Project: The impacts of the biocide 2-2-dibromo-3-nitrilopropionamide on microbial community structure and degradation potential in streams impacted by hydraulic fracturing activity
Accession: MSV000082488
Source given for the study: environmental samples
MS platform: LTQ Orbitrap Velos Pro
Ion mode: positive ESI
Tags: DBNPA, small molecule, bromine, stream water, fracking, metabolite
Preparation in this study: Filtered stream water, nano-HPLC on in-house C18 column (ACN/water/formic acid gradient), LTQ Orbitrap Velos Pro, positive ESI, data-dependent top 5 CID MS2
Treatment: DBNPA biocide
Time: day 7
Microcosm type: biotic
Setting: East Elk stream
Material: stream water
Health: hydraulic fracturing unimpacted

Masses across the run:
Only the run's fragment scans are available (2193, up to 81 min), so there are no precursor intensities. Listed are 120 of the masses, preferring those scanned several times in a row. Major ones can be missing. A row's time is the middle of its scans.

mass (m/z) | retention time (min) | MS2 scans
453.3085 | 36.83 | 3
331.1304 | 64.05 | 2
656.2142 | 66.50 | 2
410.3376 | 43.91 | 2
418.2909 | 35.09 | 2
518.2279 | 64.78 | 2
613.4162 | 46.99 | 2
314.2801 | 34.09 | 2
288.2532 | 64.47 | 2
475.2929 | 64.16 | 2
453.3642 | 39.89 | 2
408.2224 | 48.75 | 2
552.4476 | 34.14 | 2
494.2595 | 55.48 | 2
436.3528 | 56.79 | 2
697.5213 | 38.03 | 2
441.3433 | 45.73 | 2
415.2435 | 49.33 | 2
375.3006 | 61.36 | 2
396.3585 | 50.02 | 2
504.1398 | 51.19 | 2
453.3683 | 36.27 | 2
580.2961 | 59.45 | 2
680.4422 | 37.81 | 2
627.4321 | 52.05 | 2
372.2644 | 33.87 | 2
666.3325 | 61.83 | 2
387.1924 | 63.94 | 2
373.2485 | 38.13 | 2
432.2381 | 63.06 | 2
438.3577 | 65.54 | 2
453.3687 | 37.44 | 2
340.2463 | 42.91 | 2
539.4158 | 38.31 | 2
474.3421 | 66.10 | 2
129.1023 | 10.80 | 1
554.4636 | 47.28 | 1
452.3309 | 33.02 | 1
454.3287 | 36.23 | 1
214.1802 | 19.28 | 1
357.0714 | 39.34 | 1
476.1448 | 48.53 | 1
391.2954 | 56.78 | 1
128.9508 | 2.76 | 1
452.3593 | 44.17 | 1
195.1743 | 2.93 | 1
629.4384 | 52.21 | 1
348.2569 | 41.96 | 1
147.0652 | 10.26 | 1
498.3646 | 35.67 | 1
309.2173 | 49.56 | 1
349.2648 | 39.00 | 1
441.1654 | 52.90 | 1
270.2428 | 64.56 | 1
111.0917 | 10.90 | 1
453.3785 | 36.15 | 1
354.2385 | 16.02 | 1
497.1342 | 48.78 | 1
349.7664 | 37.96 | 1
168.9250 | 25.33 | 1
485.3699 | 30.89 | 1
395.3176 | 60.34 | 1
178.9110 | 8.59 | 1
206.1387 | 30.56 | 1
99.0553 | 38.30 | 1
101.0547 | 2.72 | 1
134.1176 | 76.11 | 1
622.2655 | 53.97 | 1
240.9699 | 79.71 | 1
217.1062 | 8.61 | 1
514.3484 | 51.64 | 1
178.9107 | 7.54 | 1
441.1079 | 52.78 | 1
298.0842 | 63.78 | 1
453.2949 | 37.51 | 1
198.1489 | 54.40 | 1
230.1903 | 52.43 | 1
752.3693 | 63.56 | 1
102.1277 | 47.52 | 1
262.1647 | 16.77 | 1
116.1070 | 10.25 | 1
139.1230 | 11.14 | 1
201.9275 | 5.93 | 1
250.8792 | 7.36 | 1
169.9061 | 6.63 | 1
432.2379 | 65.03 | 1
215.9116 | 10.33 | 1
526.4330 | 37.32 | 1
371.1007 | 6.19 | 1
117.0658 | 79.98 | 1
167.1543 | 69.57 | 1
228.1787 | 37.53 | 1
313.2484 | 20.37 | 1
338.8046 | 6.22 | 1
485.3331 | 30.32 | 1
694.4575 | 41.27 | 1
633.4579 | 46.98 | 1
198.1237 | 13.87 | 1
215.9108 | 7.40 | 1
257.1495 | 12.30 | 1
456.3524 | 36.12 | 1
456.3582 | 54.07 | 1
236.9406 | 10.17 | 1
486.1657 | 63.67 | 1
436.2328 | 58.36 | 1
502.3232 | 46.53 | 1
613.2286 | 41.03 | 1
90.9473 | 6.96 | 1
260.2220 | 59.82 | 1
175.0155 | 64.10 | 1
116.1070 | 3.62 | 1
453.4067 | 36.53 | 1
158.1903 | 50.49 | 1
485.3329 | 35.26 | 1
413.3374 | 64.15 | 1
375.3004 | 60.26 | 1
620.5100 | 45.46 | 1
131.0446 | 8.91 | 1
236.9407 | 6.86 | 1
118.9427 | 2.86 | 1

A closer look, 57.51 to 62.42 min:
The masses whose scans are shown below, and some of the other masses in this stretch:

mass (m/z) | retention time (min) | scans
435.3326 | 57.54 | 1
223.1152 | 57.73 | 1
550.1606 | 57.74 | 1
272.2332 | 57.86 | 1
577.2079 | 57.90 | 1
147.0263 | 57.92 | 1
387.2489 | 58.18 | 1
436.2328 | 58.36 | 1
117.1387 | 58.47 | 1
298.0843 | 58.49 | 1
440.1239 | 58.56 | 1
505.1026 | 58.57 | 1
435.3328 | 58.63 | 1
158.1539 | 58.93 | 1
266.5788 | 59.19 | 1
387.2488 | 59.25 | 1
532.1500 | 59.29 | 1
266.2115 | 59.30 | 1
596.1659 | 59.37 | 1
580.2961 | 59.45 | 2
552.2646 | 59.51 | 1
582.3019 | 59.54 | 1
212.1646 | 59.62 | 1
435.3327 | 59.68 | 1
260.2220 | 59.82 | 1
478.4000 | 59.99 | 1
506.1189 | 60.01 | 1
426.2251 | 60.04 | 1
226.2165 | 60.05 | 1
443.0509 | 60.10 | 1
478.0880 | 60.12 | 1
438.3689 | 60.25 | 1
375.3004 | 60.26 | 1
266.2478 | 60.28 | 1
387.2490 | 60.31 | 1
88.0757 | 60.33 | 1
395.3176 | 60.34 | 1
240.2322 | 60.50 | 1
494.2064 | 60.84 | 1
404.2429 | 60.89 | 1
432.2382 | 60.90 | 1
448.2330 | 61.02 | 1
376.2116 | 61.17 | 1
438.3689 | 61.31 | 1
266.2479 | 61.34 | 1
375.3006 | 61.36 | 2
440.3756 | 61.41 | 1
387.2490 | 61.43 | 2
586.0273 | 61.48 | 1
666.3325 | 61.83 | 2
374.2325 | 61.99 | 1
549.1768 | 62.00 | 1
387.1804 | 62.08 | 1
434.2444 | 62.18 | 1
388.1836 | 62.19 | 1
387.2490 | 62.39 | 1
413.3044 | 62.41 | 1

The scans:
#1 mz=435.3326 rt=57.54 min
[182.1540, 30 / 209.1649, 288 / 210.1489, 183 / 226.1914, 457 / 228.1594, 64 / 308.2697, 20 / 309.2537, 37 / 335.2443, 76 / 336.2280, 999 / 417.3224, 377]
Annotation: Ion formula C24H43N4O3+; adduct and structure open. This ion alone may not settle the call.
Assigned peaks:
- 417.3224 C24H41N4O2+ (loss of H2O)
- 336.2280 C18H30N3O3+ (loss of C6H13N)
- 335.2443 C18H31N4O2+
- 228.1594 C12H22NO3+
- 226.1914 C12H24N3O+
- 210.1489 C12H20NO2+
- 209.1649 C12H21N2O+

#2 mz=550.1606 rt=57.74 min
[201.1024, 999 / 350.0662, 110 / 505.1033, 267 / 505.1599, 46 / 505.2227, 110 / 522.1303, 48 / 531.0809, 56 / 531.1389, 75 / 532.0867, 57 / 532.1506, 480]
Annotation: Precursor loses H2O to 532.1506, C2H7N to 505.1033. Candidate ion formulas, none certain: C27H30NNaO8P+, score 0.16. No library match.

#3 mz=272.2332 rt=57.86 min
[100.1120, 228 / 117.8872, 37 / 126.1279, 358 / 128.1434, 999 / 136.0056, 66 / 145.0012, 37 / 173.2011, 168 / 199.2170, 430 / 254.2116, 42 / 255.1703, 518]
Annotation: Fragments with one fitting formula: 173.2011 C10H25N2+, 128.1434 C8H18N+, 126.1279 C8H16N+, 100.1120 C6H14N+. No formula scored well. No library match.

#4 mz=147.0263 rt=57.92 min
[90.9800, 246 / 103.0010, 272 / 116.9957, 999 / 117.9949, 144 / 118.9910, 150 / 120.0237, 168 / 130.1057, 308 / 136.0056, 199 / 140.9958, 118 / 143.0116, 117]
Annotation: No formula scored well. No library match.

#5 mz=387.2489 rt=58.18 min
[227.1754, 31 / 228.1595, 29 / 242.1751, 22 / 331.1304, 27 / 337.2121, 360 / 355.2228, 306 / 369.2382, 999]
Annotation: Ion C19H35N2O6+, likely [M+H]+ of C19H34N2O6; structure open.
Assigned peaks:
- 369.2382 C19H33N2O5+ (loss of H2O)
- 355.2228 C18H31N2O5+ (loss of CH4O)
- 337.2121 C18H29N2O4+
Ranked candidates for C19H34N2O6 [M+H]+:
- COC(=O)CCCCC(=O)NCCCCCCNC(=O)CCCCC(=O)O (in silico) 0.14
- none of these 0.86

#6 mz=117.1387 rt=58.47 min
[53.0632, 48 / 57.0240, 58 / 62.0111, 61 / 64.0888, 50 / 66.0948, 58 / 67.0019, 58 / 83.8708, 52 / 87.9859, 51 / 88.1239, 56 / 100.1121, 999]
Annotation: Ion C6H17N2+, likely [M+H]+ of C6H16N2; structure open. Likely class: Organonitrogen compounds.
Assigned peaks:
- 100.1121 C6H14N+ (loss of NH3)
Ranked candidates for C6H16N2 [M+H]+:
- 1,6-Hexanediamine, NCCCCCCN 0.47
- N',N'-diethylethane-1,2-diamine, CCN(CC)CCN 0.06
- 2-ethylbutane-1,3-diamine, CCC(CN)C(C)N 0.05
- none of these 0.42

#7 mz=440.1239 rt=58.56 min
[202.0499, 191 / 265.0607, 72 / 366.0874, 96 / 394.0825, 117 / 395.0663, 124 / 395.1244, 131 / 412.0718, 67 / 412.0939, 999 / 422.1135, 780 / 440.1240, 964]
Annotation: Ion C25H18N3O5+, likely [M+H]+ of C25H17N3O5; structure open.
Assigned peaks:
- 440.1240 C25H18N3O5+ (precursor)
- 422.1135 C25H16N3O4+ (loss of H2O)
- 412.0939 C23H14N3O5+ (loss of C2H4)
- 395.1244 C24H17N3O3+•
- 394.0825 C23H12N3O4+ (loss of C2H6O)
- 366.0874 C22H12N3O3+ (loss of C3H6O2)
- 265.0607 C15H9N2O3+
- 202.0499 C11H8NO3+

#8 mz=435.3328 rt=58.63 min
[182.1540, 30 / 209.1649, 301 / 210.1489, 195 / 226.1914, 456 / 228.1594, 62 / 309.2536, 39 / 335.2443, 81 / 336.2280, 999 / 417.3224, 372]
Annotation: Ion formula C24H43N4O3+; adduct and structure open. This ion alone may not settle the call.
Assigned peaks:
- 417.3224 C24H41N4O2+ (loss of H2O)
- 336.2280 C18H30N3O3+ (loss of C6H13N)
- 335.2443 C18H31N4O2+
- 228.1594 C12H22NO3+
- 226.1914 C12H24N3O+
- 210.1489 C12H20NO2+
- 209.1649 C12H21N2O+

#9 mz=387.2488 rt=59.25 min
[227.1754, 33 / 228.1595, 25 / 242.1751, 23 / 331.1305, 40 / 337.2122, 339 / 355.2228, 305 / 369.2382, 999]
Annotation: Ion C19H35N2O6+, likely [M+H]+ of C19H34N2O6; structure open.
Assigned peaks:
- 369.2382 C19H33N2O5+ (loss of H2O)
- 355.2228 C18H31N2O5+ (loss of CH4O)
- 337.2122 C18H29N2O4+
Ranked candidates for C19H34N2O6 [M+H]+:
- COC(=O)CCCCC(=O)NCCCCCCNC(=O)CCCCC(=O)O (in silico) 0.14
- none of these 0.86

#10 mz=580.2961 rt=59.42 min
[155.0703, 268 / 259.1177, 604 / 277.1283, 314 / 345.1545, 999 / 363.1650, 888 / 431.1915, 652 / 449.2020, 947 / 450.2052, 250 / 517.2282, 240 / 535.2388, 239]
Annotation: Ion C26H46NO13+, likely [M+NH4]+ of C26H42O13; structure open. Likely class: Carboxylic acids and derivatives.
Assigned peaks:
- 535.2388 C24H39O13+ (loss of C2H7N)
- 517.2282 C24H37O12+
- 449.2020 C20H33O11+
- 431.1915 C20H31O10+
- 363.1650 C16H27O9+
- 345.1545 C16H25O8+
- 277.1283 C12H21O7+
- 259.1177 C12H19O6+
- 155.0703 C8H11O3+
Ranked candidates for C26H42O13 [M+NH4]+:
- CCOC(=O)CC(C)OC(=O)CC(C)OC(=O)CC(C)OC(=O)CC(C)OC(=O)CC(C)OC(=O)CC(C)O (in silico) 0.18
- none of these 0.82

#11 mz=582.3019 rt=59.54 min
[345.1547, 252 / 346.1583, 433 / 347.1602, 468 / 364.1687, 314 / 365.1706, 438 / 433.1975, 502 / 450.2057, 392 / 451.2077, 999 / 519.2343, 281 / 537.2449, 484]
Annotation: Tentative composition C26H46NO13+. What was isolated is the M+2 isotope of that ion.

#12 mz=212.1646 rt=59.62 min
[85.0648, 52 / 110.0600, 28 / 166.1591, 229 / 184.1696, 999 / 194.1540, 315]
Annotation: Ion formula C12H22NO2+; adduct and structure open.
Assigned peaks:
- 194.1540 C12H20NO+ (loss of H2O)
- 184.1696 C11H22NO+ (loss of CO)
- 166.1591 C11H20N+ (loss of CH2O2)
- 85.0648 C5H9O+

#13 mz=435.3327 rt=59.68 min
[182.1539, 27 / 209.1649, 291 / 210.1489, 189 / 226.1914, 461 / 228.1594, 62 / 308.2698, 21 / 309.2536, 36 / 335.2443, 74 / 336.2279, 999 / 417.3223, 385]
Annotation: Ion formula C24H43N4O3+; adduct and structure open. This ion alone may not settle the call.
Assigned peaks:
- 417.3223 C24H41N4O2+ (loss of H2O)
- 336.2279 C18H30N3O3+ (loss of C6H13N)
- 335.2443 C18H31N4O2+
- 228.1594 C12H22NO3+
- 226.1914 C12H24N3O+
- 210.1489 C12H20NO2+
- 209.1649 C12H21N2O+

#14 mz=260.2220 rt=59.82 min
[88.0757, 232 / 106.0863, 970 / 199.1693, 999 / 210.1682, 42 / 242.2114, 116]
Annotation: Likely N,N-bis(2-hydroxyethyl)decanamide, CCCCCCCCCC(=O)N(CCO)CCO (C14H29NO3, [M+H]+). Likely class: Fatty Acyls.
Assigned peaks:
- 242.2114 C14H28NO2+ (loss of H2O)
- 199.1693 C12H23O2+ (loss of C2H7NO)
- 106.0863 C4H12NO2+ (*N(CCO)CCO)
- 88.0757 C4H10NO+
Ranked candidates for C14H29NO3 [M+H]+:
- N,N-bis(2-hydroxyethyl)decanamide, CCCCCCCCCC(=O)N(CCO)CCO 0.76
- none of these 0.24

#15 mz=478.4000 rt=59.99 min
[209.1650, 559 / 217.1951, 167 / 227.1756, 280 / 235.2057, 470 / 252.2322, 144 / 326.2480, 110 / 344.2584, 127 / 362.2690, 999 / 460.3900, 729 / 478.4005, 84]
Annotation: Ion C28H52N3O3+, likely [M+H]+ of C28H51N3O3; structure open.
Assigned peaks:
- 478.4005 C28H52N3O3+ (precursor)
- 460.3900 C28H50N3O2+ (loss of H2O)
- 362.2690 C22H36NO3+
- 252.2322 C16H30NO+
- 235.2057 C16H27O+
- 227.1756 C12H23N2O2+
- 217.1951 C16H25+
- 209.1650 C12H21N2O+

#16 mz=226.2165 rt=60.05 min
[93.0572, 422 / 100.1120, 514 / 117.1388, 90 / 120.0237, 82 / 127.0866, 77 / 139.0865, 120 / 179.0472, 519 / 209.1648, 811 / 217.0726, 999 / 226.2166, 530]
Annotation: Fragments with one fitting formula: 100.1120 C6H14N+. No formula scored well. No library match.

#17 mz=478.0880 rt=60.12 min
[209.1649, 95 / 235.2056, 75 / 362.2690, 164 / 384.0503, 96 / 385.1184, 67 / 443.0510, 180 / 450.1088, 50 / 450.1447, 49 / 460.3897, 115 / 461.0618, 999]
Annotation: Precursor loses NH3 to 461.0618, H2O + NH3 to 443.0510. Candidate ion formulas, none certain: C22H26BrClN3O2+, score 0.25. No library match.

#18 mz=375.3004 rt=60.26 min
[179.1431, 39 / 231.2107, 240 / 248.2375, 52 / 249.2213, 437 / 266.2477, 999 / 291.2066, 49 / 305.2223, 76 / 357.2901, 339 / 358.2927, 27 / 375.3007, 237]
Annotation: Ion formula C23H39N2O2+; adduct and structure open.
Assigned peaks:
- 375.3007 C23H39N2O2+ (precursor)
- 357.2901 C23H37N2O+ (loss of H2O)
- 305.2223 C18H29N2O2+ (loss of C5H10)
- 291.2066 C17H27N2O2+ (loss of C6H12)
- 266.2477 C17H32NO+
- 249.2213 C17H29O+
- 248.2375 C17H30N+
- 231.2107 C17H27+

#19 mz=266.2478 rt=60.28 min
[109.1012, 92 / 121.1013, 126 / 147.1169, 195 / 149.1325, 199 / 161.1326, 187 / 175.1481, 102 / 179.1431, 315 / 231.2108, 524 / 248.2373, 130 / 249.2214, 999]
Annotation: Ion formula C17H32NO+; adduct and structure open.
Assigned peaks:
- 249.2214 C17H29O+ (loss of NH3)
- 248.2373 C17H30N+ (loss of H2O)
- 231.2108 C17H27+ (loss of H2O + NH3)
- 179.1431 C12H19O+ (loss of C5H13N)
- 149.1325 C11H17+
- 121.1013 C9H13+
- 109.1012 C8H13+

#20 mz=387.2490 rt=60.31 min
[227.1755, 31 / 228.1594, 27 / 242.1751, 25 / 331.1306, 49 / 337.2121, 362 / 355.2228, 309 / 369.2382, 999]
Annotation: Ion C19H35N2O6+, likely [M+H]+ of C19H34N2O6; structure open.
Assigned peaks:
- 369.2382 C19H33N2O5+ (loss of H2O)
- 355.2228 C18H31N2O5+ (loss of CH4O)
- 337.2121 C18H29N2O4+
Ranked candidates for C19H34N2O6 [M+H]+:
- COC(=O)CCCCC(=O)NCCCCCCNC(=O)CCCCC(=O)O (in silico) 0.14
- none of these 0.86

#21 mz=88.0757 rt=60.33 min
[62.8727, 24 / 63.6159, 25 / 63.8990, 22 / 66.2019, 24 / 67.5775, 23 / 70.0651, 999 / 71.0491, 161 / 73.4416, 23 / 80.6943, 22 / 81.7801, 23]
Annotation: Ion C4H10NO+, likely [M+H]+ of C4H9NO; structure open.
Assigned peaks:
- 71.0491 C4H7O+ (loss of NH3)
- 70.0651 C4H8N+ (loss of H2O)
Ranked candidates for C4H9NO [M+H]+:
- 3-amino-2-methylprop-2-en-1-ol, CC(=CN)CO 0.18
- 3-aminobut-3-en-2-ol, C=C(N)C(C)O 0.12
- 2-methylazetidin-2-ol, CC1(O)CCN1 0.11
- 2-(1-Aziridinyl)ethanol, OCCN1CC1 0.05
- none of these 0.54

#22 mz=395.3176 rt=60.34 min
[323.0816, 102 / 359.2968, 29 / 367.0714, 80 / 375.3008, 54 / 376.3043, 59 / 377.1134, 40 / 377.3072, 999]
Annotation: Precursor loses H2O to 377.3072. Candidate ion formulas, none certain: C24H43O4+, score 0.74. Top candidate: [M+H]+ of C24H42O4. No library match.

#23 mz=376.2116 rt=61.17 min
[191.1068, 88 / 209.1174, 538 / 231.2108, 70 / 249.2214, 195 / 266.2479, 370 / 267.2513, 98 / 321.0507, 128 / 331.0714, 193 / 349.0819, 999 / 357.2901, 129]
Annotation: Tentative composition C21H30NO5+. This spectrum alone may not be enough to confirm it. Much of the strong signal is not assigned to this ion.

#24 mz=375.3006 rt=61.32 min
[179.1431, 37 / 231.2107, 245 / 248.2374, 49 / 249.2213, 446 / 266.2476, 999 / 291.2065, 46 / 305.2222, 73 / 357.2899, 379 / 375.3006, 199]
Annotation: Ion formula C23H39N2O2+; adduct and structure open.
Assigned peaks:
- 375.3006 C23H39N2O2+ (precursor)
- 357.2899 C23H37N2O+ (loss of H2O)
- 305.2222 C18H29N2O2+ (loss of C5H10)
- 291.2065 C17H27N2O2+ (loss of C6H12)
- 266.2476 C17H32NO+
- 249.2213 C17H29O+
- 248.2374 C17H30N+
- 231.2107 C17H27+

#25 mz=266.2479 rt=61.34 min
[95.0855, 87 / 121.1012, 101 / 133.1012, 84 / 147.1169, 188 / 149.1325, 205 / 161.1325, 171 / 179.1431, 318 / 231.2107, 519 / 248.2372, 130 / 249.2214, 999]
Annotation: Ion formula C17H32NO+; adduct and structure open.
Assigned peaks:
- 249.2214 C17H29O+ (loss of NH3)
- 248.2372 C17H30N+ (loss of H2O)
- 231.2107 C17H27+ (loss of H2O + NH3)
- 179.1431 C12H19O+ (loss of C5H13N)
- 149.1325 C11H17+
- 133.1012 C10H13+
- 121.1012 C9H13+
- 95.0855 C7H11+

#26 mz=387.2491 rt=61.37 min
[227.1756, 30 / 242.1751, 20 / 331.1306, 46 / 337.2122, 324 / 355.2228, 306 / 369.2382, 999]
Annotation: Ion C19H35N2O6+, likely [M+H]+ of C19H34N2O6; structure open.
Assigned peaks:
- 369.2382 C19H33N2O5+ (loss of H2O)
- 355.2228 C18H31N2O5+ (loss of CH4O)
- 337.2122 C18H29N2O4+
Ranked candidates for C19H34N2O6 [M+H]+:
- COC(=O)CCCCC(=O)NCCCCCCNC(=O)CCCCC(=O)O (in silico) 0.14
- none of these 0.86

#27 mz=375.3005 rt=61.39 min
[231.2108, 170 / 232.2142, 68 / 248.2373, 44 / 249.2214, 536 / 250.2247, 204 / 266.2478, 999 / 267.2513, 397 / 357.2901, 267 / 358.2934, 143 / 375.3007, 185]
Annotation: Ion formula C23H39N2O2+; adduct and structure open.
Assigned peaks:
- 375.3007 C23H39N2O2+ (precursor)
- 357.2901 C23H37N2O+ (loss of H2O)
- 266.2478 C17H32NO+
- 249.2214 C17H29O+
- 248.2373 C17H30N+
- 231.2108 C17H27+

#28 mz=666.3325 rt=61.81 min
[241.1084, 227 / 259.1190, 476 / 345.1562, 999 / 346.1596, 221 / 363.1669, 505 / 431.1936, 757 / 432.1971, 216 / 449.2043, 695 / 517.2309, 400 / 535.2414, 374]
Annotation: Ion formula C30H52NO15+; adduct and structure open. Likely class: Carboxylic acids and derivatives.
Assigned peaks:
- 449.2043 C20H33O11+
- 431.1936 C20H31O10+
- 363.1669 C16H27O9+
- 345.1562 C16H25O8+
- 259.1190 C12H19O6+
- 241.1084 C12H17O5+

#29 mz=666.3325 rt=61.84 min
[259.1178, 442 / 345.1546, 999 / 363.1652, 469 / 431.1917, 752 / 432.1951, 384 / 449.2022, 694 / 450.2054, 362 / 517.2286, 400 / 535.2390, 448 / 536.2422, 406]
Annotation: Ion formula C30H52NO15+; adduct and structure open. Likely class: Carboxylic acids and derivatives.
Assigned peaks:
- 535.2390 C24H39O13+
- 517.2286 C24H37O12+
- 449.2022 C20H33O11+
- 431.1917 C20H31O10+
- 363.1652 C16H27O9+
- 345.1546 C16H25O8+
- 259.1178 C12H19O6+

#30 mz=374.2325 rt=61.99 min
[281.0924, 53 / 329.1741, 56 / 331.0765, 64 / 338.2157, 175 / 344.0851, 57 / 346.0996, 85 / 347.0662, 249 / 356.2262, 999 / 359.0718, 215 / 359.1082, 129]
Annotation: Tentative composition C22H32NO4+.

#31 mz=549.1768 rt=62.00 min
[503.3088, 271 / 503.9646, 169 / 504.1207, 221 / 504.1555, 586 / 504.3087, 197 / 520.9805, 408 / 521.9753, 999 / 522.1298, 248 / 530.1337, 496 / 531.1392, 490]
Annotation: Precursor loses CH3NO to 504.1555, C2H7N to 504.1207. No formula scored well. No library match.

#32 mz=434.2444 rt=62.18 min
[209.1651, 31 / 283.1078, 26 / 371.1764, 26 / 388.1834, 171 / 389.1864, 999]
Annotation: Precursor loses C2H7N to 389.1864. Candidate ion formulas, none certain: C26H32N3O3+, score 0.15. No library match.

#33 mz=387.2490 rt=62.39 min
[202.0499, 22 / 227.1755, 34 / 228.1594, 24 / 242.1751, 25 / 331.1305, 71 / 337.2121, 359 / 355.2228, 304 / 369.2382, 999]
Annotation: Ion C19H35N2O6+, likely [M+H]+ of C19H34N2O6; structure open.
Assigned peaks:
- 369.2382 C19H33N2O5+ (loss of H2O)
- 355.2228 C18H31N2O5+ (loss of CH4O)
- 337.2121 C18H29N2O4+
Ranked candidates for C19H34N2O6 [M+H]+:
- COC(=O)CCCCC(=O)NCCCCCCNC(=O)CCCCC(=O)O (in silico) 0.14
- none of these 0.86

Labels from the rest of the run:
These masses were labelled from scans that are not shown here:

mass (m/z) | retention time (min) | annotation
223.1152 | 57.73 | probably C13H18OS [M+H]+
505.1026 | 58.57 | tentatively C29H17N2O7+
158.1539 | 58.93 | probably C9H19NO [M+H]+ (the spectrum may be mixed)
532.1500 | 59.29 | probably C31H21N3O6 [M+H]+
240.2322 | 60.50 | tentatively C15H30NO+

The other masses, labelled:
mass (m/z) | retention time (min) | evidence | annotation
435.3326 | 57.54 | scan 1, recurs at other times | probably C24H43N4O3+ (perhaps background, or a peak's tail)
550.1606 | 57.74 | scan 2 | unknown
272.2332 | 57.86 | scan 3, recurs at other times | unknown (perhaps background, or a peak's tail)
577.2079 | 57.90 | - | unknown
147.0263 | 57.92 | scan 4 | unknown
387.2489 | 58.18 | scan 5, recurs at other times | probably C19H34N2O6 [M+H]+ (perhaps background, or a peak's tail)
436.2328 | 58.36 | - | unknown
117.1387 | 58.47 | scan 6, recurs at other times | probably C6H16N2 [M+H]+ (perhaps background, or a peak's tail)
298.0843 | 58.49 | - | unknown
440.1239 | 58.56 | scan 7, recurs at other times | probably C25H17N3O5 [M+H]+ (perhaps background, or a peak's tail)
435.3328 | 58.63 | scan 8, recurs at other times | probably C24H43N4O3+ (perhaps background, or a peak's tail)
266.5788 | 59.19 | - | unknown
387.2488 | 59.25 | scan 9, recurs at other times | probably C19H34N2O6 [M+H]+ (perhaps background, or a peak's tail)
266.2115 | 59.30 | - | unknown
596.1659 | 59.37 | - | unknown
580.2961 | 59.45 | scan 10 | probably C26H42O13 [M+NH4]+
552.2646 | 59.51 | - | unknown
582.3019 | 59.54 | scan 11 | perhaps an isotope peak of C26H46NO13+
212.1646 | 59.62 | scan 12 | C12H22NO2+
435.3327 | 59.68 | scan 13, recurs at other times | probably C24H43N4O3+ (perhaps background, or a peak's tail)
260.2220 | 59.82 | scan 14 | likely N,N-bis(2-hydroxyethyl)decanamide, C14H29NO3 [M+H]+, usually a lab contaminant
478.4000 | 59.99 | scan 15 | probably C28H51N3O3 [M+H]+
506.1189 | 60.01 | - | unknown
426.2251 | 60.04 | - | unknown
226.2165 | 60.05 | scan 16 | unknown
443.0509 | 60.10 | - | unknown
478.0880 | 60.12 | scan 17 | unknown
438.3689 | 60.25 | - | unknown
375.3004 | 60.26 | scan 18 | C23H39N2O2+
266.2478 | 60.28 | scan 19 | C17H32NO+
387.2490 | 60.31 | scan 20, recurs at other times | probably C19H34N2O6 [M+H]+ (perhaps background, or a peak's tail)
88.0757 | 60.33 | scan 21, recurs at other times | probably C4H9NO [M+H]+ (perhaps background, or a peak's tail)
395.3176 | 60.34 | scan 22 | unknown
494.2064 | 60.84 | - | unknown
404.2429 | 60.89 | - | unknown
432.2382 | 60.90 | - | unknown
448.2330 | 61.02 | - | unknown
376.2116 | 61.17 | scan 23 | tentatively C21H30NO5+ (the spectrum may be mixed)
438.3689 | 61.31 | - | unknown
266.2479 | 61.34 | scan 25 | C17H32NO+
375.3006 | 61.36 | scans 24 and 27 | C23H39N2O2+
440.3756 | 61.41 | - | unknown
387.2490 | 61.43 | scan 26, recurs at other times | probably C19H34N2O6 [M+H]+ (perhaps background, or a peak's tail)
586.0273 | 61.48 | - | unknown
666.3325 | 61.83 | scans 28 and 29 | C30H52NO15+
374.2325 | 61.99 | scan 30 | tentatively C22H32NO4+
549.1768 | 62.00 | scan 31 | unknown
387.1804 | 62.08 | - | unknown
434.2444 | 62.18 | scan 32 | unknown
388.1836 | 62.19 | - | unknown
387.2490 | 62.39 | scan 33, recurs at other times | probably C19H34N2O6 [M+H]+ (perhaps background, or a peak's tail)
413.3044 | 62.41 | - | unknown